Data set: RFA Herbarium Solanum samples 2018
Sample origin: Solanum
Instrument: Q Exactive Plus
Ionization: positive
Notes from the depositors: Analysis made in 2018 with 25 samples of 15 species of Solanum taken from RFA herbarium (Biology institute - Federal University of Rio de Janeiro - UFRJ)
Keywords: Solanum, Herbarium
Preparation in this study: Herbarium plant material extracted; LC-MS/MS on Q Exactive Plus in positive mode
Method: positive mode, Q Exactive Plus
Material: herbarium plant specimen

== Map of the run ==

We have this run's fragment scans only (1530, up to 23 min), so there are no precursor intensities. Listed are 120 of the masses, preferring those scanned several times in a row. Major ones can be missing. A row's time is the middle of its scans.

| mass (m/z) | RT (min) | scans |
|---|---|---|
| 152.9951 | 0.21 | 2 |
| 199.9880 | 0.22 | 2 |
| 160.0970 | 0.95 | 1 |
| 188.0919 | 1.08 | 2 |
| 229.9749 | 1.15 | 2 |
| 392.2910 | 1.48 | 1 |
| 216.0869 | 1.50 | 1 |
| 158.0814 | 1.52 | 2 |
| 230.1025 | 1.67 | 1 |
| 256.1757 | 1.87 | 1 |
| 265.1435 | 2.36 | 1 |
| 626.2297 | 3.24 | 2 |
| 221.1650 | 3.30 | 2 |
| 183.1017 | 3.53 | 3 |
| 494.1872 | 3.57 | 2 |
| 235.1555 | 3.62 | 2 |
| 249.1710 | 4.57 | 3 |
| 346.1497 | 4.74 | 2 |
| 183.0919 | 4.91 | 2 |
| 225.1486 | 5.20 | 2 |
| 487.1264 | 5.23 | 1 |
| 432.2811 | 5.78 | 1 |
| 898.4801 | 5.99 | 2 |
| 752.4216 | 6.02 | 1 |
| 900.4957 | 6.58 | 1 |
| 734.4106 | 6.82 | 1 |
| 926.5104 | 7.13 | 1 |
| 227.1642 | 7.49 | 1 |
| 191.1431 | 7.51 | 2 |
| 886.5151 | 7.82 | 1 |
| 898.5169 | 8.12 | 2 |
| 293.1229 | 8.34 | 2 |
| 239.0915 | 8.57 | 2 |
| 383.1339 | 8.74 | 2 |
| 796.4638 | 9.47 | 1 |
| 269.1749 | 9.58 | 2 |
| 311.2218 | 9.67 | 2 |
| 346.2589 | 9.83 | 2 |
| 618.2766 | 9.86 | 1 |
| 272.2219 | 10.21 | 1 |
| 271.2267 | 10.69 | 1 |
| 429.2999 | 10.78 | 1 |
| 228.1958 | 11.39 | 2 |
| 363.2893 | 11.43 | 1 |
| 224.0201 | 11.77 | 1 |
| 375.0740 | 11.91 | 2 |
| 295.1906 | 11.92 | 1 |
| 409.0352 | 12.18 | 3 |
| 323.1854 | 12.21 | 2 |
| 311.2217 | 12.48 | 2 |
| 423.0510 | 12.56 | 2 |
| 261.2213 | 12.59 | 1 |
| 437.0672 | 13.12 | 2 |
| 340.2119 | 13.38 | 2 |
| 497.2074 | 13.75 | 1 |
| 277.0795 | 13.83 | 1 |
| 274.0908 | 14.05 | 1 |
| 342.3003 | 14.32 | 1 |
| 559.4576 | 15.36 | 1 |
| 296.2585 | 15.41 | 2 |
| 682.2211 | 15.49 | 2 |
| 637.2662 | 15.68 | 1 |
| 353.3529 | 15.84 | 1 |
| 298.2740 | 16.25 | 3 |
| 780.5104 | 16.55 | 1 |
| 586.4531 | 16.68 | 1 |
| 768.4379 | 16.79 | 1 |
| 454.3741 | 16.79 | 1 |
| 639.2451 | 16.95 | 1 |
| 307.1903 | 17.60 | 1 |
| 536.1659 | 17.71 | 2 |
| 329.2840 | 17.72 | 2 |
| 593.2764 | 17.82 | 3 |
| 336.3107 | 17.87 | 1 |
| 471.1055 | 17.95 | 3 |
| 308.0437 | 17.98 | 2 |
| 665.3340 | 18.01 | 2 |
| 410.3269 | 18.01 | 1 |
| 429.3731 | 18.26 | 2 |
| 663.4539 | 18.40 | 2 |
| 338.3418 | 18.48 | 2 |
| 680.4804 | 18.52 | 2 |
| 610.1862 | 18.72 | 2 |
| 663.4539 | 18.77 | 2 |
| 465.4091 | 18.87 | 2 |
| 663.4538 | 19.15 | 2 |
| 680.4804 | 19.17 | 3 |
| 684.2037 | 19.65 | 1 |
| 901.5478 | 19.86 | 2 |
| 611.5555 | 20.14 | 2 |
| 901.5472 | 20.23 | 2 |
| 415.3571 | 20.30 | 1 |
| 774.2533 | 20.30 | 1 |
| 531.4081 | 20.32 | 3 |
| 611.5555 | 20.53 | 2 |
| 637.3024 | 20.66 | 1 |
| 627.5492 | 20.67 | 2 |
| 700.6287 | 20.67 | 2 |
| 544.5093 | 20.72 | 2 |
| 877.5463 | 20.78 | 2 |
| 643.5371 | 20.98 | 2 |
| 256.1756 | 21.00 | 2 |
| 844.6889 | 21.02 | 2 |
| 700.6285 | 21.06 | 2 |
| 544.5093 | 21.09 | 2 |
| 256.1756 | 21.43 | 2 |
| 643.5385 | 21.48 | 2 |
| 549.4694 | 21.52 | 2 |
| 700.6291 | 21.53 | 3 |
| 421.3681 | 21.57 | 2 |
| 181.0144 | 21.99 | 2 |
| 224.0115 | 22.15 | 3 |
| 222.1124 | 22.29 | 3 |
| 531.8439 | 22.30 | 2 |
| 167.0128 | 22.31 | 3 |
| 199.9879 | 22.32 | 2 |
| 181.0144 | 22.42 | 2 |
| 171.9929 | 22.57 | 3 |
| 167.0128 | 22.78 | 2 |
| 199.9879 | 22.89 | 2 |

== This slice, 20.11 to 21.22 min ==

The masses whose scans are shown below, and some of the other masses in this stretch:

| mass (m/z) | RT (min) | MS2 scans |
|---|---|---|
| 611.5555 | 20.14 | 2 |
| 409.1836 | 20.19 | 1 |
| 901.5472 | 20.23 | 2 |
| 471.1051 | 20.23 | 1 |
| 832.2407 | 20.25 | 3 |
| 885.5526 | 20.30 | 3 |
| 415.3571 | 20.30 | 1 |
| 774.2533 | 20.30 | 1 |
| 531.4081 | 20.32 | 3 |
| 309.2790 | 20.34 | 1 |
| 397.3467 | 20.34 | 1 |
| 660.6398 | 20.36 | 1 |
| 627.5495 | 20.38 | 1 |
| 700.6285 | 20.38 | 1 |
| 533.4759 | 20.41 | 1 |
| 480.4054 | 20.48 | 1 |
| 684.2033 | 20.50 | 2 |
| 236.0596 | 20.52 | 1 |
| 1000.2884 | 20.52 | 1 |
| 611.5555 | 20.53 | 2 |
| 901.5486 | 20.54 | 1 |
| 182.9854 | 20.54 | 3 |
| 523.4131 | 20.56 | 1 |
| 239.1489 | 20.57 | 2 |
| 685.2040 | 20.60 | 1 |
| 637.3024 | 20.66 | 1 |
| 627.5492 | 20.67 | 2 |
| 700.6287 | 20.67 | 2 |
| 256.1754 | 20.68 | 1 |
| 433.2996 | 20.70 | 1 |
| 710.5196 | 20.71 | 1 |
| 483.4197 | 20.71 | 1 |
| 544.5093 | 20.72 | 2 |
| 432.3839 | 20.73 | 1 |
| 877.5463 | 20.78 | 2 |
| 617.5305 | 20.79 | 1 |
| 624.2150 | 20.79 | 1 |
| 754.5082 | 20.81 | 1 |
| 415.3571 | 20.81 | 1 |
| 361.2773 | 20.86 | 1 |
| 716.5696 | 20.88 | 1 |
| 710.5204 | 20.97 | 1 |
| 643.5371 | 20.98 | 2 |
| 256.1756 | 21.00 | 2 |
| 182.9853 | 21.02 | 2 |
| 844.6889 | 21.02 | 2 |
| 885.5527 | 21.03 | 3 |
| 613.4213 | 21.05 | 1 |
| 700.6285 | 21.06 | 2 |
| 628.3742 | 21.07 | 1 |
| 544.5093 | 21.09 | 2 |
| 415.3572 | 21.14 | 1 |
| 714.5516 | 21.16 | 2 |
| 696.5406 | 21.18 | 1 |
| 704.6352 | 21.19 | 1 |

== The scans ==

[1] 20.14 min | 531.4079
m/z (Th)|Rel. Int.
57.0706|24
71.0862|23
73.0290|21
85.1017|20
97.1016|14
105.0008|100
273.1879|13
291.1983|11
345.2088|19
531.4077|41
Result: Level 3: C30H58O5S | [M+H]+ | C(CSCCC(=O)OCCCCCCC(O)CCCCC)C(=O)OCCCCCCCCCCCC or isomer The spectrum does not place double bonds or branches. (Organic acids and derivatives / Carboxylic acids and derivatives).
Fragment ions: 71.0862: C5H11+; 73.0290: C3H5O2+; 85.1017: C6H13+; 97.1016: C7H13+; 105.0008: C3H5O2S+; 273.1879: C15H29O2S+; 291.1983: C15H31O3S+; 345.2088: C18H33O4S+; 531.4077: C30H59O5S+ (precursor)

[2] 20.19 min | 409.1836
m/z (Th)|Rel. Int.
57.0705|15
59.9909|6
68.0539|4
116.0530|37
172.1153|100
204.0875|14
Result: Best ion formula, uncertain: C16H34KO9+. Another ion of the same compound would help confirm this. Some main peaks are unassigned, so the spectrum may be mixed.

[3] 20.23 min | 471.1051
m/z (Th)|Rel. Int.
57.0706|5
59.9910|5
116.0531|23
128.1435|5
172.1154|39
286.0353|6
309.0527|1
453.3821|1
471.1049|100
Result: Probably not a sample metabolite as such: aluminium adduct ion, AlC17H25O12Na+. (p = 0.61)

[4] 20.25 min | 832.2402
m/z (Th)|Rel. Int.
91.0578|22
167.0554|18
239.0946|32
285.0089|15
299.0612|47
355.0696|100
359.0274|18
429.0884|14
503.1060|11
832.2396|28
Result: Likely siloxane background ion. (p = 0.95)

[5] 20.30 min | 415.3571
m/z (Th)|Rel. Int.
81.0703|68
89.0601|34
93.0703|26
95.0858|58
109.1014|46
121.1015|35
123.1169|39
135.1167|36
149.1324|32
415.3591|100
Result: The ion is C28H47O2+. (p = 1.00).
Fragment ions: 81.0703: C6H9+; 93.0703: C7H9+; 95.0858: C7H11+; 109.1014: C8H13+; 121.1015: C9H13+; 123.1169: C9H15+; 135.1167: C10H15+; 149.1324: C11H17+; 415.3591: C28H47O2+ (precursor)

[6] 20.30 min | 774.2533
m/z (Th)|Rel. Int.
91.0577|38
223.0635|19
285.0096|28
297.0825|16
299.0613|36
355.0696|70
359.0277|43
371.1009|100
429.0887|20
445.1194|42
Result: Likely siloxane background ion. (p = 0.95)

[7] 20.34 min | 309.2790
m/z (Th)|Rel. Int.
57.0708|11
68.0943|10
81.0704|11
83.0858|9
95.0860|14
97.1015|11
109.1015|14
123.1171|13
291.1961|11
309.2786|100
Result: The ion is C20H37O2+. (p = 1.00).
Fragment ions: 57.0708: C4H9+; 81.0704: C6H9+; 83.0858: C6H11+; 95.0860: C7H11+; 97.1015: C7H13+; 109.1015: C8H13+; 123.1171: C9H15+; 309.2786: C20H37O2+ (precursor)

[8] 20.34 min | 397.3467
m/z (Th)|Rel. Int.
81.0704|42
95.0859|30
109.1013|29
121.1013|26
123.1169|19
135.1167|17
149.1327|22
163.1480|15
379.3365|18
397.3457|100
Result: The ion is C28H45O+. (p = 1.00). Likely class: Steroids and steroid derivatives.
Fragment ions: 81.0704: C6H9+; 95.0859: C7H11+; 109.1013: C8H13+; 121.1013: C9H13+; 123.1169: C9H15+; 135.1167: C10H15+; 149.1327: C11H17+; 163.1480: C12H19+; 379.3365: C28H43+ (loss of H2O); 397.3457: C28H45O+ (precursor)

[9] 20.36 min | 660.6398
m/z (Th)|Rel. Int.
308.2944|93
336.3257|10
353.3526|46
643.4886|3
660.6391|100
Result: Likely formula C42H82N3O2 ([M]+, ion C42H82N3O2+). (p = 0.73).
Possible structures (probability): 0.24 dimethyl-bis[2-[[(Z)-octadec-9-enoyl]amino]ethyl]azanium, CCCCCCCCC=CCCCCCCCC(=O)NCC[N+](C)(C)CCNC(=O)CCCCCCCC=CCCCCCCCC as [M]+; 0.05 CCCCCCCCC=CCCCCCCCC(=O)NCCN(CC)CCNC(=O)CCCCCCCC=CCCCCCCCC as [M+H]+; 0.71 none of these
Fragment ions: 308.2944: C20H38NO+; 336.3257: C22H42NO+; 353.3526: C22H45N2O+; 660.6391: C42H82N3O2+ (precursor)

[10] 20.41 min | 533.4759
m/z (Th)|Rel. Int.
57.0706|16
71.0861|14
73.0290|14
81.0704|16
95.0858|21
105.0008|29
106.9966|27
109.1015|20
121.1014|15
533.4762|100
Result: By mass alone: 121.1014 C9H13+, 109.1015 C8H13+, 95.0858 C7H11+.

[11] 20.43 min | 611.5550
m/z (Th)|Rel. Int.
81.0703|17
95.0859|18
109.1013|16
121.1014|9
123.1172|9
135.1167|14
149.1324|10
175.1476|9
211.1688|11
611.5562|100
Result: Candidate ion formulas, none certain: C45H71+, score 0.52. Assuming C45H71+: fragment formulas: 175.1476 C13H19+, 149.1324 C11H17+, 135.1167 C10H15+, 123.1172 C9H15+, 121.1014 C9H13+, 109.1013 C8H13+, 95.0859 C7H11+, 81.0703 C6H9+.

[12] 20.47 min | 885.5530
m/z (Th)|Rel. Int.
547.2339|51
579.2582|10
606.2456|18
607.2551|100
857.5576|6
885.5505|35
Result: [M+H]+ of C55H72N4O6; a weak lead is Pheophytin-b, C=Cc1c(C)c2cc3nc(c4c5[nH]c(cc6nc(cc1[nH]2)C(C=O)=C6CC)c(C)c5C(=O)C4C(=O)OC)C(CCC(=O)OCC=C(C)CCCC(C)CCCC(C)CCCC(C)C)C3C or something close to it. (p = 0.66). Likely class: Tetrapyrroles and derivatives.
Fragment ions: 547.2339: C33H31N4O4+; 607.2551: C35H35N4O6+; 857.5576: C54H73N4O5+ (loss of CO); 885.5505: C55H73N4O6+ (precursor)

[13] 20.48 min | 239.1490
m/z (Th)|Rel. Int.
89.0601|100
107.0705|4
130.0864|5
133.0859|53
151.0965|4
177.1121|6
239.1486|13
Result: Likely pentaethylene glycol, OCCOCCOCCOCCOCCO (C10H22O6, [M+H]+). (p = 0.90). Likely class: Organooxygen compounds.
Possible structures for C10H22O6 [M+H]+ (probability): 0.90 pentaethylene glycol, OCCOCCOCCOCCOCCO; 0.10 none of these
Fragment ions: 89.0601: C4H9O2+ from *CCOCCO; 133.0859: C6H13O3+ from *CCOCCOCCO; 177.1121: C8H17O4+ from *CCOCCOCCOCCO; 239.1486: C10H23O6+ (precursor)

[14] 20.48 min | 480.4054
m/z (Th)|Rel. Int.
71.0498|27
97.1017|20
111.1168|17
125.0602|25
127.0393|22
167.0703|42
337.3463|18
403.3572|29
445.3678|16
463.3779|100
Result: The ion is C29H54NO4+. (p = 0.99).
Fragment ions: 71.0498: C4H7O+; 97.1017: C7H13+; 111.1168: C8H15+; 125.0602: C7H9O2+; 127.0393: C6H7O3+; 167.0703: C9H11O3+; 337.3463: C23H45O+; 403.3572: C27H47O2+ (loss of C2H7NO2); 445.3678: C29H49O3+ (loss of H2O + NH3); 463.3779: C29H51O4+ (loss of NH3)

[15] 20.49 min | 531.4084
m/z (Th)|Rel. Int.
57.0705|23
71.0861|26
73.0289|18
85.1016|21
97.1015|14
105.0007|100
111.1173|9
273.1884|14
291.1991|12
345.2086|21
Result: [M+H]+ of C30H58O5S; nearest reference CCCCCCCCCCCCOC(=O)CCSCCC(=O)OCCCCCCC(O)CCCCC, or a close isomer. Branching and double-bond position are not determined by this spectrum.
Fragment ions: 71.0861: C5H11+; 73.0289: C3H5O2+; 85.1016: C6H13+; 97.1015: C7H13+; 105.0007: C3H5O2S+; 111.1173: C8H15+; 273.1884: C15H29O2S+; 291.1991: C15H31O3S+; 345.2086: C18H33O4S+

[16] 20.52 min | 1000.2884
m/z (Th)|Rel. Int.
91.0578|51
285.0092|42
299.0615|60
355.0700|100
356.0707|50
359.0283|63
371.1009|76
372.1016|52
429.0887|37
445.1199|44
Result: Likely siloxane background ion. (p = 0.95)

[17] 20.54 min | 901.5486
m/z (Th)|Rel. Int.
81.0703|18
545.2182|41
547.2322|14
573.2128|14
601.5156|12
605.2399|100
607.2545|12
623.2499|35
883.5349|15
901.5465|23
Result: Likely formula C55H72N4O7 ([M+H]+, ion C55H73N4O7+). (p = 0.91). Likely class: Tetrapyrroles and derivatives.
Possible structures for C55H72N4O7 [M+H]+ (probability): 0.45 C=Cc1c(C)c2cc3nc(c4c5[nH]c(cc6nc(cc1[nH]2)C(C=O)=C6CC)c(C)c5C(=O)C4(O)C(=O)OC)C(CCC(=O)OCC=C(C)CCCC(C)CCCC(C)CCCC(C)C)C3C; 0.55 none of these
Fragment ions: 81.0703: C6H9+; 545.2182: C33H29N4O4+; 547.2322: C30H33N3O7+•; 573.2128: C34H29N4O5+; 605.2399: C35H33N4O6+; 607.2545: C35H35N4O6+; 623.2499: C35H35N4O7+; 883.5349: C55H71N4O6+ (loss of H2O); 901.5465: C55H73N4O7+ (precursor)

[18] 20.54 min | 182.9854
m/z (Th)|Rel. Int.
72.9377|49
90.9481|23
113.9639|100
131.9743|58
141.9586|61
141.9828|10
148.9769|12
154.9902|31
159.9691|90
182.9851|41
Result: Likely inorganic or metal-containing ion. (p = 0.80)

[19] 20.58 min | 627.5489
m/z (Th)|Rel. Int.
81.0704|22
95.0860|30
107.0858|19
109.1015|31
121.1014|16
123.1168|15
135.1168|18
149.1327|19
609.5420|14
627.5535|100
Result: By mass alone: 149.1327 C11H17+, 135.1168 C10H15+, 123.1168 C9H15+, 121.1014 C9H13+, 109.1015 C8H13+, 107.0858 C8H11+, 95.0860 C7H11+.

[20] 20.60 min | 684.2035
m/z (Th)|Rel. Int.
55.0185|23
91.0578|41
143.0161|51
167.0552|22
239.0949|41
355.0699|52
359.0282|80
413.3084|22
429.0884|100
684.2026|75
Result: Likely siloxane background ion. A better scan would help confirm this. (p = 0.93)

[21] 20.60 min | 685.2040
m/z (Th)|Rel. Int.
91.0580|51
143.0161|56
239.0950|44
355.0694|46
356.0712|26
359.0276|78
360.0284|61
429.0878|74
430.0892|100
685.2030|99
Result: Unknown.

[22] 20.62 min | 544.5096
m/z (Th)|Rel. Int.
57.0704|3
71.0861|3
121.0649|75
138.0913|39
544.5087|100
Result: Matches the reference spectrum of n-(4-Hydroxyphenethyl)octacosanamide. Formula C36H65NO2, ion [M+H]+, structure CCCCCCCCCCCCCCCCCCCCCCCCCCCC(=O)NCCc1ccc(O)cc1. Chain isomers are possible.
Fragment ions: 57.0704: C4H9+; 71.0861: C5H11+; 121.0649: C8H9O+; 138.0913: C8H12NO+; 544.5087: C36H66NO2+ (precursor)

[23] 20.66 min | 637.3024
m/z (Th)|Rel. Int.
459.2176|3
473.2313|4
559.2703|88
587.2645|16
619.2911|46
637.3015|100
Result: Likely formula C37H40N4O6 ([M+H]+, ion C37H41N4O6+). (p = 0.72). Likely class: Tetrapyrroles and derivatives.
Fragment ions: 559.2703: C35H35N4O3+ (loss of C2H6O3); 587.2645: C36H35N4O4+; 619.2911: C37H39N4O5+ (loss of H2O); 637.3015: C37H41N4O6+ (precursor)

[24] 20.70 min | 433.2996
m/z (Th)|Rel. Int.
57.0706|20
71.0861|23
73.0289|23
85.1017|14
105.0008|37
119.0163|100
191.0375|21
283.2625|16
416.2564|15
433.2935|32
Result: By mass alone: 85.1017 C6H13+, 73.0289 C3H5O2+. Candidate ion formulas, none certain: C23H45O5S+, score 0.22.

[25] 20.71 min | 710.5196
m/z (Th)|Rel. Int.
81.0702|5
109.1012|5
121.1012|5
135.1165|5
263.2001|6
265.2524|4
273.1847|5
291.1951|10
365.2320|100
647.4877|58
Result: Candidate ion formulas, none certain: C40H72NO9+, score 0.88. Assuming C40H72NO9+: fragments: 647.4877 C39H67O7+, 365.2320 C21H33O5+, 291.1951 C18H27O3+, 273.1847 C18H25O2+, 263.2001 C17H27O2+, 135.1165 C10H15+, 121.1012 C9H13+, 109.1012 C8H13+, 81.0702 C6H9+.

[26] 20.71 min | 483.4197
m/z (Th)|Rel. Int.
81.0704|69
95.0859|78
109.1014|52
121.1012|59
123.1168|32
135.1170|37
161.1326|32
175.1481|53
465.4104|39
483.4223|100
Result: The ion is C33H55O2+. (p = 0.97).
Fragment ions: 81.0704: C6H9+; 95.0859: C7H11+; 109.1014: C8H13+; 121.1012: C9H13+; 123.1168: C9H15+; 135.1170: C10H15+; 161.1326: C12H17+; 175.1481: C13H19+; 465.4104: C33H53O+ (loss of H2O); 483.4223: C33H55O2+ (precursor)

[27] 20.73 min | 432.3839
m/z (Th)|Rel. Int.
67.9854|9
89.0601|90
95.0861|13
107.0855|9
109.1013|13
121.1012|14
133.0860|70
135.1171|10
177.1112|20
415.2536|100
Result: Best ion formula, uncertain: C28H50NO2+. The call may need more than this one scan. Some main peaks are unassigned, so the spectrum may be mixed.

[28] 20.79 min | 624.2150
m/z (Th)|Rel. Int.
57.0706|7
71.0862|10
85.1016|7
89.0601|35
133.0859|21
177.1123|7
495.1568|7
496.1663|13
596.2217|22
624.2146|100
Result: By mass alone: 133.0859 C6H13O3+, 89.0601 C4H9O2+, 85.1016 C6H13+. Commonly read as 133.0859 (polyethylene glycol unit), 89.0601 (polyethylene glycol unit), though other structures fit.

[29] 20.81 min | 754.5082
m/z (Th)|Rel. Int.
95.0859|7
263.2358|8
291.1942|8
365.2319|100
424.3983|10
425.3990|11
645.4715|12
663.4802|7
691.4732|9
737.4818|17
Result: Likely formula C41H68O11 ([M+NH4]+, ion C41H72NO11+). (p = 0.74).
Fragment ions: 95.0859: C7H11+; 365.2319: C21H33O5+; 425.3990: C27H53O3+; 645.4715: C39H65O7+; 737.4818: C41H69O11+ (loss of NH3)

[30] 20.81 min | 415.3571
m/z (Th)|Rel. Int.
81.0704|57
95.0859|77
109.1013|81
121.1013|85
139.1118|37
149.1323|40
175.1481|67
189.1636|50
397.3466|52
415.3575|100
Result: The ion is C28H47O2+. (p = 1.00).
Fragment ions: 81.0704: C6H9+; 95.0859: C7H11+; 109.1013: C8H13+; 121.1013: C9H13+; 139.1118: C9H15O+; 149.1323: C11H17+; 175.1481: C13H19+; 189.1636: C14H21+; 397.3466: C28H45O+ (loss of H2O); 415.3575: C28H47O2+ (precursor)

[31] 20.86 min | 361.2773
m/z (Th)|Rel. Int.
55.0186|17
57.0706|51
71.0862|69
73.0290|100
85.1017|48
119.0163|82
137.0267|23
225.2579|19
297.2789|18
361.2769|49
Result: Likely formula C20H40O3S ([M+H]+, ion C20H41O3S+). (p = 0.88). Likely class: Fatty Acyls.
Fragment ions: 55.0186: C3H3O+; 57.0706: C4H9+; 71.0862: C5H11+; 73.0290: C3H5O2+; 85.1017: C6H13+; 119.0163: C4H7O2S+; 137.0267: C4H9O3S+; 225.2579: C16H33+; 297.2789: C19H37O2+ (loss of CH4OS); 361.2769: C20H41O3S+ (precursor)

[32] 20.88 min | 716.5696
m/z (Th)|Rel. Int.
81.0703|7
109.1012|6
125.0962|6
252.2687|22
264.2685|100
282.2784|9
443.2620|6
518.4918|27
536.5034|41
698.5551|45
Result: Tentative: HexCer 34:1;O3 (C40H77NO9, [M+H]+).
Fragment ions: 252.2687: C17H34N+; 264.2685: C18H34N+; 282.2784: C18H36NO+; 518.4918: C34H64NO2+; 536.5034: C34H66NO3+

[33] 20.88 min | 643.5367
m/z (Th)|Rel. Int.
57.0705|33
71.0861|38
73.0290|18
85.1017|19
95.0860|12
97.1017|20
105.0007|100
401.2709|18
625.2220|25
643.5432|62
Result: By mass alone: 97.1017 C7H13+, 95.0860 C7H11+, 85.1017 C6H13+.

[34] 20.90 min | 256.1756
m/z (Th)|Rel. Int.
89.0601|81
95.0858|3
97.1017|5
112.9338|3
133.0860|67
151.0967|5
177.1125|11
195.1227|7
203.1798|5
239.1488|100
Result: [M+NH4]+ of C10H22O6; best candidate, uncertain: pentaethylene glycol, OCCOCCOCCOCCOCCO. (p = 0.51). Likely class: Organooxygen compounds.
Possible structures for C10H22O6 [M+NH4]+ (probability): 0.51 pentaethylene glycol, OCCOCCOCCOCCOCCO; 0.49 none of these
Fragment ions: 89.0601: C4H9O2+; 97.1017: C7H13+; 133.0860: C6H13O3+; 151.0967: C6H15O4+; 177.1125: C8H17O4+; 195.1227: C8H19O5+ (loss of C2H7NO); 239.1488: C10H23O6+ (loss of NH3)

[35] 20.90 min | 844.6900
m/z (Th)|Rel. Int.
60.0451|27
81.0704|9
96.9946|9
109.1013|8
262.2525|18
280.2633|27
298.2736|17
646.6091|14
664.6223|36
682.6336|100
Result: A weak lead: HexCer 42:1;O4, C48H93NO10, [M+H]+. (p = 0.51).
Fragment ions: 60.0451: C2H6NO+; 81.0704: C6H9+; 109.1013: C8H13+; 262.2525: C18H32N+; 280.2633: C18H34NO+; 298.2736: C18H36NO2+; 664.6223: C42H82NO4+; 682.6336: C42H84NO5+

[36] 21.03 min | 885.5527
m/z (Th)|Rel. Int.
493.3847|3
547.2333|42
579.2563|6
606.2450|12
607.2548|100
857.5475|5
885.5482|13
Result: [M+H]+ of C55H72N4O6; a weak lead is Pheophytin-b, C=Cc1c(C)c2cc3nc(c4c5[nH]c(cc6nc(cc1[nH]2)C(C=O)=C6CC)c(C)c5C(=O)C4C(=O)OC)C(CCC(=O)OCC=C(C)CCCC(C)CCCC(C)CCCC(C)C)C3C or something close to it. (p = 0.66). Likely class: Tetrapyrroles and derivatives.
Fragment ions: 547.2333: C33H31N4O4+; 607.2548: C35H35N4O6+; 885.5482: C55H73N4O6+ (precursor)

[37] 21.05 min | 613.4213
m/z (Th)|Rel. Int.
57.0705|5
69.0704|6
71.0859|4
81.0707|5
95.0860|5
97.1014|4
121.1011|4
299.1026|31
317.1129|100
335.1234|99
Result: Best ion formula, uncertain: C36H57N2O6+. (p = 0.57).
Fragment ions: 57.0705: C4H9+; 69.0704: C5H9+; 81.0707: C6H9+; 95.0860: C7H11+; 299.1026: C16H15N2O4+; 317.1129: C16H17N2O5+; 335.1234: C16H19N2O6+

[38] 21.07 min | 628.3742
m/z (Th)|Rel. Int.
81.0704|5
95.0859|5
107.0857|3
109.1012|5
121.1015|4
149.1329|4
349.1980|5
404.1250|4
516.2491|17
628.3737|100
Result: [M+H]+ of C38H49N3O5; best candidate, uncertain: Bemotrizinol, CCCCC(CC)COc1ccc(-c2nc(-c3ccc(OC)cc3)nc(-c3ccc(OCC(CC)CCCC)cc3O)n2)c(O)c1. (p = 0.70).
Possible structures for C38H49N3O5 [M+H]+ (probability): 0.70 Bemotrizinol, CCCCC(CC)COc1ccc(-c2nc(-c3ccc(OC)cc3)nc(-c3ccc(OCC(CC)CCCC)cc3O)n2)c(O)c1; 0.30 none of these
Fragment ions: 81.0704: C6H9+; 95.0859: C7H11+; 107.0857: C8H11+; 109.1012: C8H13+; 121.1015: C9H13+; 149.1329: C11H17+; 404.1250: C22H18N3O5+; 516.2491: C30H34N3O5+; 628.3737: C38H50N3O5+ (precursor)

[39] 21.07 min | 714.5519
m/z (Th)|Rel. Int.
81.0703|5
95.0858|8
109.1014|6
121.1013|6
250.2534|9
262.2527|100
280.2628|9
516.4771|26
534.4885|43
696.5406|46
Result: Likely formula C40H75NO9 ([M+H]+, ion C40H76NO9+). (p = 0.95). Likely class: Sphingolipids.
Fragment ions: 81.0703: C6H9+; 95.0858: C7H11+; 109.1014: C8H13+; 121.1013: C9H13+; 250.2534: C17H32N+; 262.2527: C18H32N+; 280.2628: C18H34NO+; 516.4771: C34H62NO2+; 534.4885: C34H64NO3+; 696.5406: C40H74NO8+ (loss of H2O)

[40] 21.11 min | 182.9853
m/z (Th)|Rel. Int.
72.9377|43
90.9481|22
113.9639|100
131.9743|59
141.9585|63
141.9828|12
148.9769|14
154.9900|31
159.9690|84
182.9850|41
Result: Likely inorganic or metal-containing ion. (p = 0.80)

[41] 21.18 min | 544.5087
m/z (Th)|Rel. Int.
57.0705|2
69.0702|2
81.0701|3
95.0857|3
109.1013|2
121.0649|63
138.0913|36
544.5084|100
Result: Level 2: n-(4-Hydroxyphenethyl)octacosanamide | C36H65NO2 | [M+H]+ | CCCCCCCCCCCCCCCCCCCCCCCCCCCC(=O)NCCc1ccc(O)cc1 Chain, branch and double-bond positions are not determined. Belongs to Benzenoids > Phenols.
Fragment ions: 57.0705: C4H9+; 69.0702: C5H9+; 81.0701: C6H9+; 95.0857: C7H11+; 109.1013: C8H13+; 121.0649: C8H9O+; 138.0913: C8H12NO+; 544.5084: C36H66NO2+ (precursor)

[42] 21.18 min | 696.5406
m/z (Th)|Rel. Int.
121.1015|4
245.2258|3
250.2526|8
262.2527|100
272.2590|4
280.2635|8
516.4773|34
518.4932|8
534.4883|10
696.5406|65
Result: The ion is C40H74NO8+. (p = 1.00). Likely class: Sphingolipids.
Fragment ions: 250.2526: C17H32N+; 262.2527: C18H32N+; 272.2590: C16H34NO2+; 280.2635: C18H34NO+; 516.4773: C34H62NO2+; 518.4932: C34H64NO2+; 534.4883: C34H64NO3+; 696.5406: C40H74NO8+ (precursor)

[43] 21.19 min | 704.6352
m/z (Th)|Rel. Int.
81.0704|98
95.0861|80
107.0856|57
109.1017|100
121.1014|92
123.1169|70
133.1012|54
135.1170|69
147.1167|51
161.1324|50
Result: Likely formula C48H78O2 ([M+NH4]+, ion C48H82NO2+). (p = 0.86).
Possible structures for C48H78O2 [M+NH4]+ (probability): 0.18 CCC=CCC=CCC=CCCCCCCCC(=O)OC1CCC23CC24CCC2(C)C(C(C)CCC=C(C)C)CCC2(C)C4CCC3C1(C)C; 0.11 C=C(C)C1CCC2(C)CCC3(C)C(CCC4C5(C)CCC(OC(=O)CCCCCCCC=CCC=CCC=CCC)C(C)(C)C5CCC43C)C12; 0.08 CCC=CCC=CCC=CCCCCCCCC(=O)OC1CCC2(C)C3=C(CCC2C1(C)C)C1(C)CCC(C(C)CCC=C(C)C)C1(C)CC3; 0.63 none of these
Fragment ions: 81.0704: C6H9+; 95.0861: C7H11+; 107.0856: C8H11+; 109.1017: C8H13+; 121.1014: C9H13+; 123.1169: C9H15+; 133.1012: C10H13+; 135.1170: C10H15+; 147.1167: C11H15+; 161.1324: C12H17+

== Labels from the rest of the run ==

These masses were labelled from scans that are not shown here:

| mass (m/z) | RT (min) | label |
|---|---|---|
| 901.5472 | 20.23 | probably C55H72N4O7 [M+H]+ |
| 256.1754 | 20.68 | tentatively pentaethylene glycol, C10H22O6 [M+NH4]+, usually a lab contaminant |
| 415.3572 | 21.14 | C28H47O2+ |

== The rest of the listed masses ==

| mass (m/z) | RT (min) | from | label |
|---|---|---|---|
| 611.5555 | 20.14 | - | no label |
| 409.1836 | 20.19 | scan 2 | tentatively C16H34KO9+ (the spectrum may be mixed) |
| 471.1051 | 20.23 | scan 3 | probably an aluminium adduct ion |
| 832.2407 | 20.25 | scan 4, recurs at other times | probably a siloxane background ion (perhaps background, or a peak's tail) |
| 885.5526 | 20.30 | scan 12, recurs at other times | tentatively Pheophytin-b or an isomer, C55H72N4O6 [M+H]+ (perhaps background, or a peak's tail) |
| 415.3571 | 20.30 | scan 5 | C28H47O2+ |
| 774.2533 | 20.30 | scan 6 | probably a siloxane background ion |
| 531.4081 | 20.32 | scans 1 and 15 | tentatively CCCCCCCCCCCCOC(=O)CCSCCC(=O)OCCCCCCC(O)CCCCC or an isomer, C30H58O5S [M+H]+, usually a lab contaminant |
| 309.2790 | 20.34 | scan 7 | C20H37O2+ |
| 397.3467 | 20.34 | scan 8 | C28H45O+ |
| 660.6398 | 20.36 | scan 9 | probably C42H82N3O2 [M]+ |
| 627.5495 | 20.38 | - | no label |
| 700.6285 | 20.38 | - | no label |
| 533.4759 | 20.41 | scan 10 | no label |
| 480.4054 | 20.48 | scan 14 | C29H54NO4+ |
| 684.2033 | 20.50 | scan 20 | probably a siloxane background ion |
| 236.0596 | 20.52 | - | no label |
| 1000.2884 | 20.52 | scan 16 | probably a siloxane background ion |
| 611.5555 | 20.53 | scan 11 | no label |
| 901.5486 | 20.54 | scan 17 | probably C55H72N4O7 [M+H]+ |
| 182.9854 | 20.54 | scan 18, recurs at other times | probably an inorganic or metal-containing ion (perhaps background, or a peak's tail) |
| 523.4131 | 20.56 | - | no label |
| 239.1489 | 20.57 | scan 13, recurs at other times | likely pentaethylene glycol, C10H22O6 [M+H]+, usually a lab contaminant (perhaps background, or a peak's tail) |
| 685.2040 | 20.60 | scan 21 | no label |
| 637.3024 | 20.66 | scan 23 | probably C37H40N4O6 [M+H]+ |
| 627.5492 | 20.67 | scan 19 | no label |
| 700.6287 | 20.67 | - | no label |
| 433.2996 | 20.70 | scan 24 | no label |
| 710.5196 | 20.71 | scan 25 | no label |
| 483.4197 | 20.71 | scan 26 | C33H55O2+ |
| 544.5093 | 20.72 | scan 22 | putatively n-(4-Hydroxyphenethyl)octacosanamide or an isomer, C36H65NO2 [M+H]+ |
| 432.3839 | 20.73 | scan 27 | tentatively C28H50NO2+ (the spectrum may be mixed) |
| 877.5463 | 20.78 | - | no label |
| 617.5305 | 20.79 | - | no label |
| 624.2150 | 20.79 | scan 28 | no label |
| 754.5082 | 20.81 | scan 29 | probably C41H68O11 [M+NH4]+ |
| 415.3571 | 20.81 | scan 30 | C28H47O2+ |
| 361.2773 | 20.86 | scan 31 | probably C20H40O3S [M+H]+ |
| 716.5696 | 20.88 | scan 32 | tentatively HexCer 34:1;O3 or an isomer, C40H77NO9 [M+H]+ |
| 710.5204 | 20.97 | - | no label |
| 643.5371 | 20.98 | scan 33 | no label |
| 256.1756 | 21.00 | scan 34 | tentatively pentaethylene glycol, C10H22O6 [M+NH4]+, usually a lab contaminant |
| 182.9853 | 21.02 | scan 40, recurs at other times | probably an inorganic or metal-containing ion (perhaps background, or a peak's tail) |
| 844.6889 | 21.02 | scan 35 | tentatively HexCer 42:1;O4, C48H93NO10 [M+H]+ |
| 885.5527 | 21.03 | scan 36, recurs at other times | tentatively Pheophytin-b or an isomer, C55H72N4O6 [M+H]+ (perhaps background, or a peak's tail) |
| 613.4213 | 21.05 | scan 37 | tentatively C36H57N2O6+ |
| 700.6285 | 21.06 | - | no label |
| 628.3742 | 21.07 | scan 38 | tentatively Bemotrizinol, C38H49N3O5 [M+H]+, usually a lab contaminant |
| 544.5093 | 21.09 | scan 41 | putatively n-(4-Hydroxyphenethyl)octacosanamide or an isomer, C36H65NO2 [M+H]+ |
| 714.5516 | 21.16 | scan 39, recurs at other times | probably C40H75NO9 [M+H]+ (perhaps background, or a peak's tail) |
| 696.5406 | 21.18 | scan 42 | C40H74NO8+ |
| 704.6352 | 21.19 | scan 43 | probably C48H78O2 [M+NH4]+ |